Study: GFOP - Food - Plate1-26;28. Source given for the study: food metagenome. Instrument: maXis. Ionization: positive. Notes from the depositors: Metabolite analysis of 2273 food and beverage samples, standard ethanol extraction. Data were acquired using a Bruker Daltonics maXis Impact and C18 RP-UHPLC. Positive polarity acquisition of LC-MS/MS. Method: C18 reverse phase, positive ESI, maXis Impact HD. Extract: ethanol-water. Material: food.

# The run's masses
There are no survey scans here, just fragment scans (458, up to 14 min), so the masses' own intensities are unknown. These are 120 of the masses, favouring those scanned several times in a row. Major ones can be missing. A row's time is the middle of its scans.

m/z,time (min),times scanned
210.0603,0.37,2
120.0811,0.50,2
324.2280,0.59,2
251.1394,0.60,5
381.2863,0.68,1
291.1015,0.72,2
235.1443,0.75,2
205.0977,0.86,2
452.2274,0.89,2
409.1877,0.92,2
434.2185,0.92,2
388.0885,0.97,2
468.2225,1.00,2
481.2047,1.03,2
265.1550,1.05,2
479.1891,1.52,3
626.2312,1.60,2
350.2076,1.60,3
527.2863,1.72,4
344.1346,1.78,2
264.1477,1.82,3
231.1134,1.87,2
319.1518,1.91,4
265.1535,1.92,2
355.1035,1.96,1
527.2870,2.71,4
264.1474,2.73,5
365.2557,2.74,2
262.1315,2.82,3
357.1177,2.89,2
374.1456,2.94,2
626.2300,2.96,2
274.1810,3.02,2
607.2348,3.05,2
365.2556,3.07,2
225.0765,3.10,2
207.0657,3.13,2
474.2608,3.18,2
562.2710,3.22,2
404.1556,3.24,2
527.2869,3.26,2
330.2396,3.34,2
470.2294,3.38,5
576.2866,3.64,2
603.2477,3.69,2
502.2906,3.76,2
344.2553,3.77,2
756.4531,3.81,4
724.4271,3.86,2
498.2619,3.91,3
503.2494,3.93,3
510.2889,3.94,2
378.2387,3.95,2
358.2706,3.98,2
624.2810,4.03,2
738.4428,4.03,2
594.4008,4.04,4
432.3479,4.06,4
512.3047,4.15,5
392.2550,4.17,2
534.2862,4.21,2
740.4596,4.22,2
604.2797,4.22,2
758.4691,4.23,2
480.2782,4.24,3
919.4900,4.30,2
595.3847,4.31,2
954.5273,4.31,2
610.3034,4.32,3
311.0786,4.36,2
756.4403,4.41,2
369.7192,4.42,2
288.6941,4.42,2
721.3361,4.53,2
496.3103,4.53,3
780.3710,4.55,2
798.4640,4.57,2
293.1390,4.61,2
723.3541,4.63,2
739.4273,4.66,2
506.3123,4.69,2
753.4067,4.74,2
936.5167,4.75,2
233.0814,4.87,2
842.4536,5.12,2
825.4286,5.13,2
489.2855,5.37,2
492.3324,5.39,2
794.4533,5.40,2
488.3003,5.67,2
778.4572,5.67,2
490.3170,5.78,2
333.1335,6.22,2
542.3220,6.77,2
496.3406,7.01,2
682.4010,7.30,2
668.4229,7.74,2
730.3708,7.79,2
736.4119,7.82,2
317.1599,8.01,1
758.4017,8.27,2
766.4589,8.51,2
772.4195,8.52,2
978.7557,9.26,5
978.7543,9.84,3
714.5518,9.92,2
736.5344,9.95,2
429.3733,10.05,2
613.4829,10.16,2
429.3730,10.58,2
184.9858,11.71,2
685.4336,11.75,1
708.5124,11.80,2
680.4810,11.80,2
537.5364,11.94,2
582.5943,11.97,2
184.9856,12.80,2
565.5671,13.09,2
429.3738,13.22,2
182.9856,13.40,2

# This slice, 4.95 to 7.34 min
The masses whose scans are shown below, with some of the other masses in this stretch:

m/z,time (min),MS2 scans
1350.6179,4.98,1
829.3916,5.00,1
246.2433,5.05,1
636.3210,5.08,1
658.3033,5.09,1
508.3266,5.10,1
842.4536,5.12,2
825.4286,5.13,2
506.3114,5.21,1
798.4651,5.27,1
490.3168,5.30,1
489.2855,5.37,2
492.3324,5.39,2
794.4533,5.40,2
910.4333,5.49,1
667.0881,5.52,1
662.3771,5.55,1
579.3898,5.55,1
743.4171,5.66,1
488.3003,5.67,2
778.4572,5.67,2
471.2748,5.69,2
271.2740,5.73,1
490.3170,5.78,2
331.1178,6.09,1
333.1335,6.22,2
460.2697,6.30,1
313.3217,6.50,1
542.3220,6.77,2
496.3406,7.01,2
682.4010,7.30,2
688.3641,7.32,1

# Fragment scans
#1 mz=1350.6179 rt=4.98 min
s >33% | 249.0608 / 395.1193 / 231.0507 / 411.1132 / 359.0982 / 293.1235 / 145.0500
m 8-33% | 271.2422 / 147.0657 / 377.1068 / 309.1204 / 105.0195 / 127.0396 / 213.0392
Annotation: Fragments with one fitting formula: 127.0396 C6H7O3+, 105.0195 C3H5O4+. Formula: undetermined. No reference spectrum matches.

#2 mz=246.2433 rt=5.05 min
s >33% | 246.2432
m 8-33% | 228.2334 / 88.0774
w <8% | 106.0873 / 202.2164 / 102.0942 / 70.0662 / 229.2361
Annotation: The ion is C14H32NO2+. Likely class: Fatty Acyls.
Peak assignments: m/z 246.2432 precursor; m/z 228.2334 C14H30NO+ (H2O lost); m/z 202.2164 C12H28NO+ (C2H4O lost)

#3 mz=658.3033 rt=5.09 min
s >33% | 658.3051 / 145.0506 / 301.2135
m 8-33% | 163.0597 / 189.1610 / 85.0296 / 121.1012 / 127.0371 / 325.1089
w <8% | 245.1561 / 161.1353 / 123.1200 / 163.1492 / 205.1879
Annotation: Ion C33H49NNaO9S+, likely [M+Na]+ of C33H49NO9S; structure open. Likely class: Steroids and steroid derivatives. This ion alone may not settle the call.
Peak assignments: m/z 658.3051 precursor; m/z 301.2135 C18H30NaO2+; m/z 163.1492 C12H19+; m/z 145.0506 C6H9O4+; m/z 127.0371 C4H8NaO3+; m/z 121.1012 C9H13+; m/z 85.0296 C4H5O2+

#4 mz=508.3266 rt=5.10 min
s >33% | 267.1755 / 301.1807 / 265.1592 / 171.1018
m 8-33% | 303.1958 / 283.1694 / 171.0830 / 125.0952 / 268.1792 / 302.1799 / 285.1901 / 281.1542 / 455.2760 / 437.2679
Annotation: Ion C28H46NO7+, likely [M+NH4]+ of C28H42O7; structure open. Likely class: Steroids and steroid derivatives.
Peak assignments: m/z 303.1958 C19H27O3+; m/z 301.1807 C19H25O3+; m/z 267.1755 C19H23O+; m/z 265.1592 C19H21O+; m/z 171.1018 C9H15O3+

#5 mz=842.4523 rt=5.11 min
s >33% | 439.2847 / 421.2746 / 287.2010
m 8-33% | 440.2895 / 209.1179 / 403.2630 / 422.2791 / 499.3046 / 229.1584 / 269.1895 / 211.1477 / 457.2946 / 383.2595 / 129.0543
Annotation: Ion C42H68NO16+, likely [M+NH4]+ of C42H64O16; structure open. Likely class: Steroids and steroid derivatives.
Peak assignments: m/z 457.2946 C28H41O5+; m/z 439.2847 C28H39O4+; m/z 421.2746 C28H37O3+; m/z 403.2630 C28H35O2+; m/z 383.2595 C25H35O3+; m/z 287.2010 C19H27O2+; m/z 229.1584 C16H21O+; m/z 209.1179 C12H17O3+; m/z 129.0543 C6H9O3+

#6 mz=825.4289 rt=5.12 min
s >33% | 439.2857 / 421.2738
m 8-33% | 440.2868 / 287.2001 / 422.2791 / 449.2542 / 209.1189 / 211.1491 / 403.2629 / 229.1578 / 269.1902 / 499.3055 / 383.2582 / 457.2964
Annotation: Comes out with scan 5, and together they fit one molecule, C42H64O16, as [M+NH4]+ there and [M+H]+ here. So this ion is probably C42H65O16+.
Peak assignments: m/z 499.3055 C30H43O6+; m/z 457.2964 C28H41O5+; m/z 449.2542 C25H37O7+; m/z 439.2857 C28H39O4+; m/z 421.2738 C28H37O3+; m/z 403.2629 C28H35O2+; m/z 383.2582 C25H35O3+; m/z 269.1902 C19H25O+; m/z 211.1491 C16H19+; m/z 209.1189 C12H17O3+

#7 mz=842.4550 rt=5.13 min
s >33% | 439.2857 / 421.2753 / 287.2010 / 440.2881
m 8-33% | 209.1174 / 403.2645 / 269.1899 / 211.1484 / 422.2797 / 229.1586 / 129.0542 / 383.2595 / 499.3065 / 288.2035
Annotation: The ion is C42H68NO16+. Likely class: Steroids and steroid derivatives.
Peak assignments: m/z 499.3065 C30H43O6+; m/z 439.2857 C28H39O4+; m/z 421.2753 C28H37O3+; m/z 403.2645 C28H35O2+; m/z 383.2595 C25H35O3+; m/z 287.2010 C19H27O2+; m/z 269.1899 C19H25O+; m/z 229.1586 C16H21O+; m/z 211.1484 C16H19+; m/z 209.1174 C12H17O3+; m/z 129.0542 C6H9O3+

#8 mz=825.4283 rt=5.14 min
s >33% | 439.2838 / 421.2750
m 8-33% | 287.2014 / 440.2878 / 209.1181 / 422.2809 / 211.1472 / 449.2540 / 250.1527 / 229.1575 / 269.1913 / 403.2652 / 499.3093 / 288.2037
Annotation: Appears at about the same time as scan 5, and the two masses fit one molecule, C42H64O16, as [M+NH4]+ there and [M+H]+ here. That would make the ion C42H65O16+.
Peak assignments: m/z 499.3093 C30H43O6+; m/z 449.2540 C25H37O7+; m/z 439.2838 C28H39O4+; m/z 421.2750 C28H37O3+; m/z 403.2652 C28H35O2+; m/z 287.2014 C19H27O2+; m/z 269.1913 C19H25O+; m/z 209.1181 C12H17O3+

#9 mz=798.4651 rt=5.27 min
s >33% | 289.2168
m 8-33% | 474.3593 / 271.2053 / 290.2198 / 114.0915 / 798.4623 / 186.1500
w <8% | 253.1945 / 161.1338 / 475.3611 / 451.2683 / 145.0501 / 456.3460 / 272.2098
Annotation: Ion C41H68NO14+, likely [M+H]+ of C41H67NO14; structure open. Likely class: Steroids and steroid derivatives.
Peak assignments: m/z 798.4623 precursor; m/z 474.3593 C29H48NO4+; m/z 289.2168 C19H29O2+; m/z 271.2053 C19H27O+; m/z 186.1500 C10H20NO2+; m/z 161.1338 C12H17+; m/z 145.0501 C6H9O4+; m/z 114.0915 C6H12NO+

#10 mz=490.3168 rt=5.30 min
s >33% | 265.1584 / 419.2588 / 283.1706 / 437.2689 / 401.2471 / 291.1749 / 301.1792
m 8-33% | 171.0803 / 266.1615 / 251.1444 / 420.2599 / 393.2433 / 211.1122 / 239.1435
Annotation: Ion C28H44NO6+, likely [M+NH4]+ of C28H40O6; structure open. Likely class: Steroids and steroid derivatives.
Peak assignments: m/z 437.2689 C28H37O4+ (2 H2O + NH3 lost); m/z 419.2588 C28H35O3+; m/z 401.2471 C28H33O2+; m/z 393.2433 C26H33O3+; m/z 283.1706 C19H23O2+; m/z 265.1584 C19H21O+; m/z 251.1444 C18H19O+; m/z 239.1435 C17H19O+; m/z 211.1122 C15H15O+; m/z 171.0803 C12H11O+

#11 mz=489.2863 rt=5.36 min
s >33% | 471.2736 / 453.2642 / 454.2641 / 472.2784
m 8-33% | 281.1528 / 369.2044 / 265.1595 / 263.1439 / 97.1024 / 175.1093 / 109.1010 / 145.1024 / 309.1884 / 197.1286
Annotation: Losses from the precursor: 2 H2O to 453.2642. Fragments with one fitting formula: 145.1024 C11H13+, 109.1010 C8H13+, 97.1024 C7H13+. Formula: undetermined. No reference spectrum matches.

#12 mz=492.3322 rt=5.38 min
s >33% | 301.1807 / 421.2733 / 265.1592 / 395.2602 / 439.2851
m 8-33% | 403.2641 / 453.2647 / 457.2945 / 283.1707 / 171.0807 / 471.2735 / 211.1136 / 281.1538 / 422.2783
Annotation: Ion C28H46NO6+, likely [M+NH4]+ of C28H42O6; structure open. Likely class: Steroids and steroid derivatives.
Peak assignments: m/z 457.2945 C28H41O5+ (H2O + NH3 lost); m/z 439.2851 C28H39O4+ (2 H2O + NH3 lost); m/z 421.2733 C28H37O3+; m/z 403.2641 C28H35O2+; m/z 395.2602 C26H35O3+; m/z 301.1807 C19H25O3+; m/z 265.1592 C19H21O+; m/z 211.1136 C15H15O+; m/z 171.0807 C12H11O+

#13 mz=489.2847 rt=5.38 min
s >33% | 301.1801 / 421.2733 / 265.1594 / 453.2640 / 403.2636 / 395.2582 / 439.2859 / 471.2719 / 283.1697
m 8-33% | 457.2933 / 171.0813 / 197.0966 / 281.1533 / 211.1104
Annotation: Losses from the precursor: 2 H2O to 453.2640. Formula: undetermined. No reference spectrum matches.

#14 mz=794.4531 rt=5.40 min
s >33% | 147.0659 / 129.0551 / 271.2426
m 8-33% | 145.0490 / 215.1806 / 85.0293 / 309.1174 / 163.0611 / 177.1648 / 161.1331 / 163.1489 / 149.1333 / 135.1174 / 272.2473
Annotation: The ion is C38H68NO16+. Likely class: Prenol lipids.
Peak assignments: m/z 309.1174 C22H15NO+•; m/z 271.2426 C20H31+; m/z 215.1806 C16H23+; m/z 177.1648 C13H21+; m/z 163.1489 C12H19+; m/z 163.0611 C6H11O5+; m/z 161.1331 C12H17+; m/z 149.1333 C11H17+; m/z 147.0659 C6H11O4+; m/z 135.1174 C10H15+; m/z 129.0551 C6H9O3+; m/z 85.0293 C4H5O2+

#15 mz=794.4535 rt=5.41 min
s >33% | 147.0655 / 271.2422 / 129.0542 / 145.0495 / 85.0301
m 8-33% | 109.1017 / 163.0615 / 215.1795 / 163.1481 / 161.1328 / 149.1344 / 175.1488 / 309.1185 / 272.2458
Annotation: [M+NH4]+ of C38H64O16; probably Hexsose + Hexsose-deoxyHexose + C20H32, C=CC(C)(CCC=C(C)CCC=C(C)CCC=C(C)COC1OC(CO)C(O)C(O)C1O)OC1OC(CO)C(OC2OC(C)C(O)C(O)C2O)C(O)C1O or a near isomer. Likely class: Prenol lipids.
Peak assignments: m/z 309.1185 C12H21O9+; m/z 271.2422 C20H31+; m/z 215.1795 C16H23+; m/z 175.1488 C13H19+; m/z 163.1481 C12H19+; m/z 163.0615 C6H11O5+; m/z 161.1328 C12H17+; m/z 147.0655 C6H11O4+; m/z 145.0495 C6H9O4+; m/z 129.0542 C6H9O3+; m/z 109.1017 C8H13+

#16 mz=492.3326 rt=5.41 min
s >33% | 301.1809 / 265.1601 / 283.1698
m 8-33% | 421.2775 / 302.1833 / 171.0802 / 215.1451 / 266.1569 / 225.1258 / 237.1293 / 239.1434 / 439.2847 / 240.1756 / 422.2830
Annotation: Ion C28H46NO6+, likely [M+NH4]+ of C28H42O6; structure open. Likely class: Steroids and steroid derivatives.
Peak assignments: m/z 439.2847 C28H39O4+ (2 H2O + NH3 lost); m/z 421.2775 C28H37O3+; m/z 301.1809 C19H25O3+; m/z 265.1601 C19H21O+; m/z 240.1756 C17H22N+; m/z 239.1434 C17H19O+; m/z 237.1293 C17H17O+; m/z 171.0802 C12H11O+

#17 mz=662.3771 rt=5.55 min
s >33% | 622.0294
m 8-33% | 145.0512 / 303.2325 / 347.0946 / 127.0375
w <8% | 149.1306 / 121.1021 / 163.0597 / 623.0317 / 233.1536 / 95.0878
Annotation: Ion formula probably C32H56NO13+. Much of the strong signal is not assigned to this ion.

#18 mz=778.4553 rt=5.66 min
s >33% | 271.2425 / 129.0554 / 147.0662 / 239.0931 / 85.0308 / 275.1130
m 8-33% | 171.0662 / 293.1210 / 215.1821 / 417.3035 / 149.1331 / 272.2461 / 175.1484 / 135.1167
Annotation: The ion is C38H68NO15+. Likely class: Prenol lipids.
Peak assignments: m/z 293.1210 C22H15N+•; m/z 275.1130 C12H19O7+; m/z 271.2425 C20H31+; m/z 239.0931 C12H15O5+; m/z 175.1484 C13H19+; m/z 171.0662 C8H11O4+; m/z 149.1331 C11H17+; m/z 147.0662 C6H11O4+; m/z 135.1167 C10H15+; m/z 129.0554 C6H9O3+

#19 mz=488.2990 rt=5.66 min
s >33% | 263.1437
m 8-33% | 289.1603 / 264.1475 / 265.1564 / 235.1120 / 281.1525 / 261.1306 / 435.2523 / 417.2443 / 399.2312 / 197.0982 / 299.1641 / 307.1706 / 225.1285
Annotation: Formula: undetermined. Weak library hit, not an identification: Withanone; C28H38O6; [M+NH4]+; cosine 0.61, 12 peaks.

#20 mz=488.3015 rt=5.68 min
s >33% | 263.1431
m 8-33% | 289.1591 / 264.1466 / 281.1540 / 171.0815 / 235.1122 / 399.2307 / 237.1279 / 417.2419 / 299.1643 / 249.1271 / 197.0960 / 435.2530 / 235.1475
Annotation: Ion C28H42NO6+, likely [M+NH4]+ of C28H38O6; structure open. Likely class: Steroids and steroid derivatives.
Peak assignments: m/z 435.2530 C28H35O4+ (2 H2O + NH3 lost); m/z 417.2419 C28H33O3+; m/z 299.1643 C19H23O3+; m/z 281.1540 C19H21O2+; m/z 263.1431 C19H19O+; m/z 249.1271 C18H17O+; m/z 237.1279 C17H17O+; m/z 235.1122 C17H15O+; m/z 197.0960 C14H13O+; m/z 171.0815 C12H11O+
Ranked candidates for C28H38O6 [M+NH4]+: Withanone, CC1=C(C)C(=O)OC(C(C)C2(O)CCC3C4C5OC5C5(O)CC=CC(=O)C5(C)C4CCC32C)C1 (30%); CC1=C(C)C(=O)OC(C(C)C2(O)CCC3(O)C4CC=C5C(O)C=CC(=O)C5(C)C4CCC23C)C1 (9%); Withastramonolide, 12-deoxy, CC1=C(CO)C(=O)OC(C(C)C2CCC3C4C5OC5C5(O)CC=CC(=O)C5(C)C4CCC23C)C1 (4%); CC1=C(C)C(=O)OC(C(C)C2(O)CCC3C4C(O)C5OC56CC=CC(=O)C6(C)C4CCC32C)C1 (4%); not listed (53%)

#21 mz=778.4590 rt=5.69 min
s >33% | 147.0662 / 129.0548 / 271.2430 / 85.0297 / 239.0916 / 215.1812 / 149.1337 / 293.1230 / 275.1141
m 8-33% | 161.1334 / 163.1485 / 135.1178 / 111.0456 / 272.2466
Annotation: Ion C38H68NO15+, likely [M+NH4]+ of C38H64O15; structure open. Likely class: Prenol lipids.
Peak assignments: m/z 293.1230 C12H21O8+; m/z 275.1141 C12H19O7+; m/z 271.2430 C20H31+; m/z 239.0916 C12H15O5+; m/z 215.1812 C16H23+; m/z 163.1485 C12H19+; m/z 161.1334 C12H17+; m/z 149.1337 C11H17+; m/z 147.0662 C6H11O4+; m/z 135.1178 C10H15+; m/z 129.0548 C6H9O3+; m/z 85.0297 C4H5O2+

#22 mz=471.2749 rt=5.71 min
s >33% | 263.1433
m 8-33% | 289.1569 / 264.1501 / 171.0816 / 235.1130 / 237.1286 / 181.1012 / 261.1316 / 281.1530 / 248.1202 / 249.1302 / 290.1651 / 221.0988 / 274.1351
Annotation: Elutes with scan 20, and together they fit one molecule, C28H38O6, as [M+NH4]+ there and [M+H]+ here. The ion is then C28H39O6+.
Peak assignments: m/z 263.1433 C19H19O+; m/z 248.1202 C18H16O+•; m/z 237.1286 C17H17O+; m/z 235.1130 C17H15O+; m/z 181.1012 C14H13+; m/z 171.0816 C12H11O+

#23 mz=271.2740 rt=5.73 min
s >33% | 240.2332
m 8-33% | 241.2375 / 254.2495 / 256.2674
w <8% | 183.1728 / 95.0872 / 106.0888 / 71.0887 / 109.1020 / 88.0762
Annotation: [M+H]+ of C16H34N2O; a weak lead is N-[3-(methylamino)propyl]dodecanamide, CCCCCCCCCCCC(=O)NCCCNC or something close to it.
Peak assignments: m/z 254.2495 C16H32NO+ (NH3 lost); m/z 240.2332 C15H30NO+ (CH5N lost)

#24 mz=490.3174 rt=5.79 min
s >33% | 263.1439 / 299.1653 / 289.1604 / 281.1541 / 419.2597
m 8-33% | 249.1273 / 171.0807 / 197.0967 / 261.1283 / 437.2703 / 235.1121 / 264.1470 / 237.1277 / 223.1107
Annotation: Ion C28H44NO6+, likely [M+NH4]+ of C28H40O6; structure open. Likely class: Steroids and steroid derivatives.
Peak assignments: m/z 437.2703 C28H37O4+ (2 H2O + NH3 lost); m/z 419.2597 C28H35O3+; m/z 299.1653 C19H23O3+; m/z 263.1439 C19H19O+; m/z 261.1283 C19H17O+; m/z 249.1273 C18H17O+; m/z 237.1277 C17H17O+; m/z 235.1121 C17H15O+; m/z 197.0967 C14H13O+; m/z 171.0807 C12H11O+
Ranked candidates for C28H40O6 [M+NH4]+: CC1CC(C(C)C2(O)CCC3C4C5OC5C5(O)CC=CC(=O)C5(C)C4CCC32C)OC(=O)C1C (21%); Vamonolide, CC1CC(C(C)C2CCC3(O)C4C5OC5C5(O)CC=CC(=O)C5(C)C4CCC23C)OC(=O)C1C (7%); CC(C1CC(C)(O)C(C)C(=O)O1)C1CCC2C3C4OC4C4(O)CC=CC(=O)C4(C)C3CCC12C (3%); not listed (69%)

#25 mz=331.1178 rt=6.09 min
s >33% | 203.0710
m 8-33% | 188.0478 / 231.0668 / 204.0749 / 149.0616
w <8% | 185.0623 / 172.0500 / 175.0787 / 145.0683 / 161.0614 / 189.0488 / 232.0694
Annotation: [M+H]+ of C18H18O6; best candidate, uncertain: COc1cc(OC)c2c(c1)OC(c1ccc3c(c1)OCO3)C(O)C2. This scan alone may not settle the call.
Peak assignments: m/z 231.0668 C13H11O4+; m/z 203.0710 C12H11O3+; m/z 188.0478 C11H8O3+•
Ranked candidates for C18H18O6 [M+H]+: COc1cc(OC)c2c(c1)OC(c1ccc3c(c1)OCO3)C(O)C2 (55%); COc1cc(O)c(CC2OC2c2ccc3c(c2)OCO3)c(OC)c1 (3%); not listed (42%)

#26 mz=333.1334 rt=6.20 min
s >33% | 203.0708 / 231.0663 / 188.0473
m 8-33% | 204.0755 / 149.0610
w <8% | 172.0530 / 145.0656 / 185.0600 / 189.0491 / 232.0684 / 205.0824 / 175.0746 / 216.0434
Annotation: Ion C18H21O6+, likely [M+H]+ of C18H20O6; structure open.
Peak assignments: m/z 231.0663 C13H11O4+; m/z 203.0708 C12H11O3+; m/z 188.0473 C11H8O3+•; m/z 185.0600 C12H9O2+; m/z 149.0610 C9H9O2+; m/z 145.0656 C10H9O+

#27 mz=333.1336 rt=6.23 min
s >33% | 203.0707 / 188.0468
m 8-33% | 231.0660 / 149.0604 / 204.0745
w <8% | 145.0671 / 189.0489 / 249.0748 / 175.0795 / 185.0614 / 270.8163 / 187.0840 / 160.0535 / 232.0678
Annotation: Ion C18H21O6+, likely [M+H]+ of C18H20O6; structure open.
Peak assignments: m/z 231.0660 C13H11O4+; m/z 203.0707 C12H11O3+; m/z 188.0468 C11H8O3+•; m/z 185.0614 C12H9O2+; m/z 149.0604 C9H9O2+

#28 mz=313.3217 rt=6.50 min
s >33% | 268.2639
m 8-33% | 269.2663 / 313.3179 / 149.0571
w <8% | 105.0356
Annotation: [M+H]+ of C19H40N2O; probably N-[3-(dimethylamino)propyl]tetradecanamide, CCCCCCCCCCCCCC(=O)NCCCN(C)C or a near isomer. Likely class: Fatty Acyls.
Peak assignments: m/z 268.2639 C17H34NO+ (C2H7N lost)

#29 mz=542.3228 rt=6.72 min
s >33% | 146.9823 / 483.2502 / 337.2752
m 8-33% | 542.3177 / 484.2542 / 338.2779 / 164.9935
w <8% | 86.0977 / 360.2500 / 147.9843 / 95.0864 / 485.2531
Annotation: Ion C26H50NNaO7P+, likely [M+Na]+ of C26H50NO7P; structure open. Likely class: Glycerophospholipids.
Peak assignments: m/z 542.3177 precursor; m/z 483.2502 C23H41NaO7P+ (C3H9N lost); m/z 337.2752 C21H37O3+; m/z 164.9935 C2H7NaO5P+; m/z 146.9823 C2H5NaO4P+; m/z 95.0864 C7H11+; m/z 86.0977 C5H12N+

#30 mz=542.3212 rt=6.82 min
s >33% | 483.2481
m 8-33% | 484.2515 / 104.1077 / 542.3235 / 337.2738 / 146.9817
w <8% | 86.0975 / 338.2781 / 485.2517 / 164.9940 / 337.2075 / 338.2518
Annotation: Ion C26H50NNaO7P+, likely [M+Na]+ of C26H50NO7P; structure open. Likely class: Glycerophospholipids.
Peak assignments: m/z 542.3235 precursor; m/z 483.2481 C23H41NaO7P+ (C3H9N lost); m/z 146.9817 C2H5NaO4P+; m/z 104.1077 C5H14NO+; m/z 86.0975 C5H12N+

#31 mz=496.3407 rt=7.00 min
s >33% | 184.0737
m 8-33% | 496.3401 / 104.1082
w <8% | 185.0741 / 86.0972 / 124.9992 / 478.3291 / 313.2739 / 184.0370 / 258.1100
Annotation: Fragments are those of a lysophosphatidylcholine. Mass fits LPC 16:0, C24H50NO7P, as [M+H]+.
Peak assignments: m/z 496.3401 precursor; m/z 478.3291 C24H49NO6P+ (H2O lost); m/z 313.2739 C19H37O3+; m/z 184.0737 C5H15NO4P+; m/z 104.1082 C5H14NO+; m/z 86.0972 C5H12N+

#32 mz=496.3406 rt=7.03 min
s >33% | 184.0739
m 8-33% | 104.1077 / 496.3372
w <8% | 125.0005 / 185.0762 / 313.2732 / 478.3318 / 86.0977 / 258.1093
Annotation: lysophosphatidylcholine; LPC 16:0; C24H50NO7P; [M+H]+.
Peak assignments: m/z 496.3372 precursor; m/z 478.3318 C24H49NO6P+ (H2O lost); m/z 184.0739 C5H15NO4P+; m/z 125.0005 C2H6O4P+; m/z 104.1077 C5H14NO+

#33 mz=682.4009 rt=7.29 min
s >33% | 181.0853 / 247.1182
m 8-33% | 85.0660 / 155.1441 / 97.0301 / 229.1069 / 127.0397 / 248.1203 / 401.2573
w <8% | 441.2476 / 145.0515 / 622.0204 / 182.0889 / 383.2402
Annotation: Fragments with one fitting formula: 155.1441 C10H19O+, 127.0397 C6H7O3+. Formula: undetermined. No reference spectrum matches.

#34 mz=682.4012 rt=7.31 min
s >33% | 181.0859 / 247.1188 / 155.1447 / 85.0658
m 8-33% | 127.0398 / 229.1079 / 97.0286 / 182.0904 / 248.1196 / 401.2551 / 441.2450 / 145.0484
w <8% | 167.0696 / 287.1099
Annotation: Fragments with one fitting formula: 127.0398 C6H7O3+, 85.0658 C5H9O+. Formula: undetermined. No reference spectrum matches.

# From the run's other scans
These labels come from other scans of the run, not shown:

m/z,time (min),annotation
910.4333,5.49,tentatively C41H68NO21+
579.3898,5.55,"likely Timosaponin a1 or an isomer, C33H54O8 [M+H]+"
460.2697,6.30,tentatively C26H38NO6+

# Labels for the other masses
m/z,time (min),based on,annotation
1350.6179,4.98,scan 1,unknown
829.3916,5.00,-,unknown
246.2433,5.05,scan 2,C14H32NO2+
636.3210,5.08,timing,probably [M+H]+ of the molecule that gives 658.3033 (C33H49NO9S)
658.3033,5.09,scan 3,probably C33H49NO9S [M+Na]+
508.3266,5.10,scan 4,probably C28H42O7 [M+NH4]+
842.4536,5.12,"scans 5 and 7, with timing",probably [M+NH4]+ of the molecule that gives 825.4286 (C42H64O16)
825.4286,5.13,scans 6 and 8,probably C42H64O16 [M+H]+
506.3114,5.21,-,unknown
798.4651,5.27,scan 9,probably C41H67NO14 [M+H]+
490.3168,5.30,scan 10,probably C28H40O6 [M+NH4]+
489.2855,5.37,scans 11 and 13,unknown
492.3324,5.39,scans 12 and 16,probably C28H42O6 [M+NH4]+
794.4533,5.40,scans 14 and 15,"likely Hexsose + Hexsose-deoxyHexose + C20H32 or an isomer, C38H64O16 [M+NH4]+"
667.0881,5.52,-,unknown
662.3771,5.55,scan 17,tentatively C32H56NO13+ (the spectrum may be mixed)
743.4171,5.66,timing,probably [M+H-H2O]+ of the molecule that gives 778.4572 (C38H64O15)
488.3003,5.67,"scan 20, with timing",probably [M+NH4]+ of the molecule that gives 471.2748 (C28H38O6)
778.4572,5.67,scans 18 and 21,probably C38H64O15 [M+NH4]+
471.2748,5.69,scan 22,probably C28H38O6 [M+H]+
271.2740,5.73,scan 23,"tentatively N-[3-(methylamino)propyl]dodecanamide or an isomer, C16H34N2O [M+H]+, usually a lab contaminant"
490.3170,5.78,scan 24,probably C28H40O6 [M+NH4]+
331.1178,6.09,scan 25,"tentatively COc1cc(OC)c2c(c1)OC(c1ccc3c(c1)OCO3)C(O)C2, C18H18O6 [M+H]+"
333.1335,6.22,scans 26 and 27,probably C18H20O6 [M+H]+
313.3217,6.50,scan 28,"likely N-[3-(dimethylamino)propyl]tetradecanamide or an isomer, C19H40N2O [M+H]+, usually a lab contaminant"
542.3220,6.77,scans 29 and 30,probably C26H50NO7P [M+Na]+
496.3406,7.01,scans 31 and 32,"LPC 16:0, C24H50NO7P [M+H]+"
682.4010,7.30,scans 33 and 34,unknown
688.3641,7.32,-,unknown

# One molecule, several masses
- At 5.09 min, 2 masses probably come from one molecule, C33H49NO9S: 658.3033 [M+Na]+ and 636.3210 [M+H]+.
- At 5.13 min, 2 masses probably come from one molecule, C42H64O16: 825.4286 [M+H]+ and 842.4536 [M+NH4]+.
- At 5.67 min, 2 masses probably come from one molecule, C38H64O15: 778.4572 [M+NH4]+ and 743.4171 [M+H-H2O]+.
- At 5.69 min, 2 masses probably come from one molecule, C28H38O6: 471.2748 [M+H]+ and 488.3003 [M+NH4]+.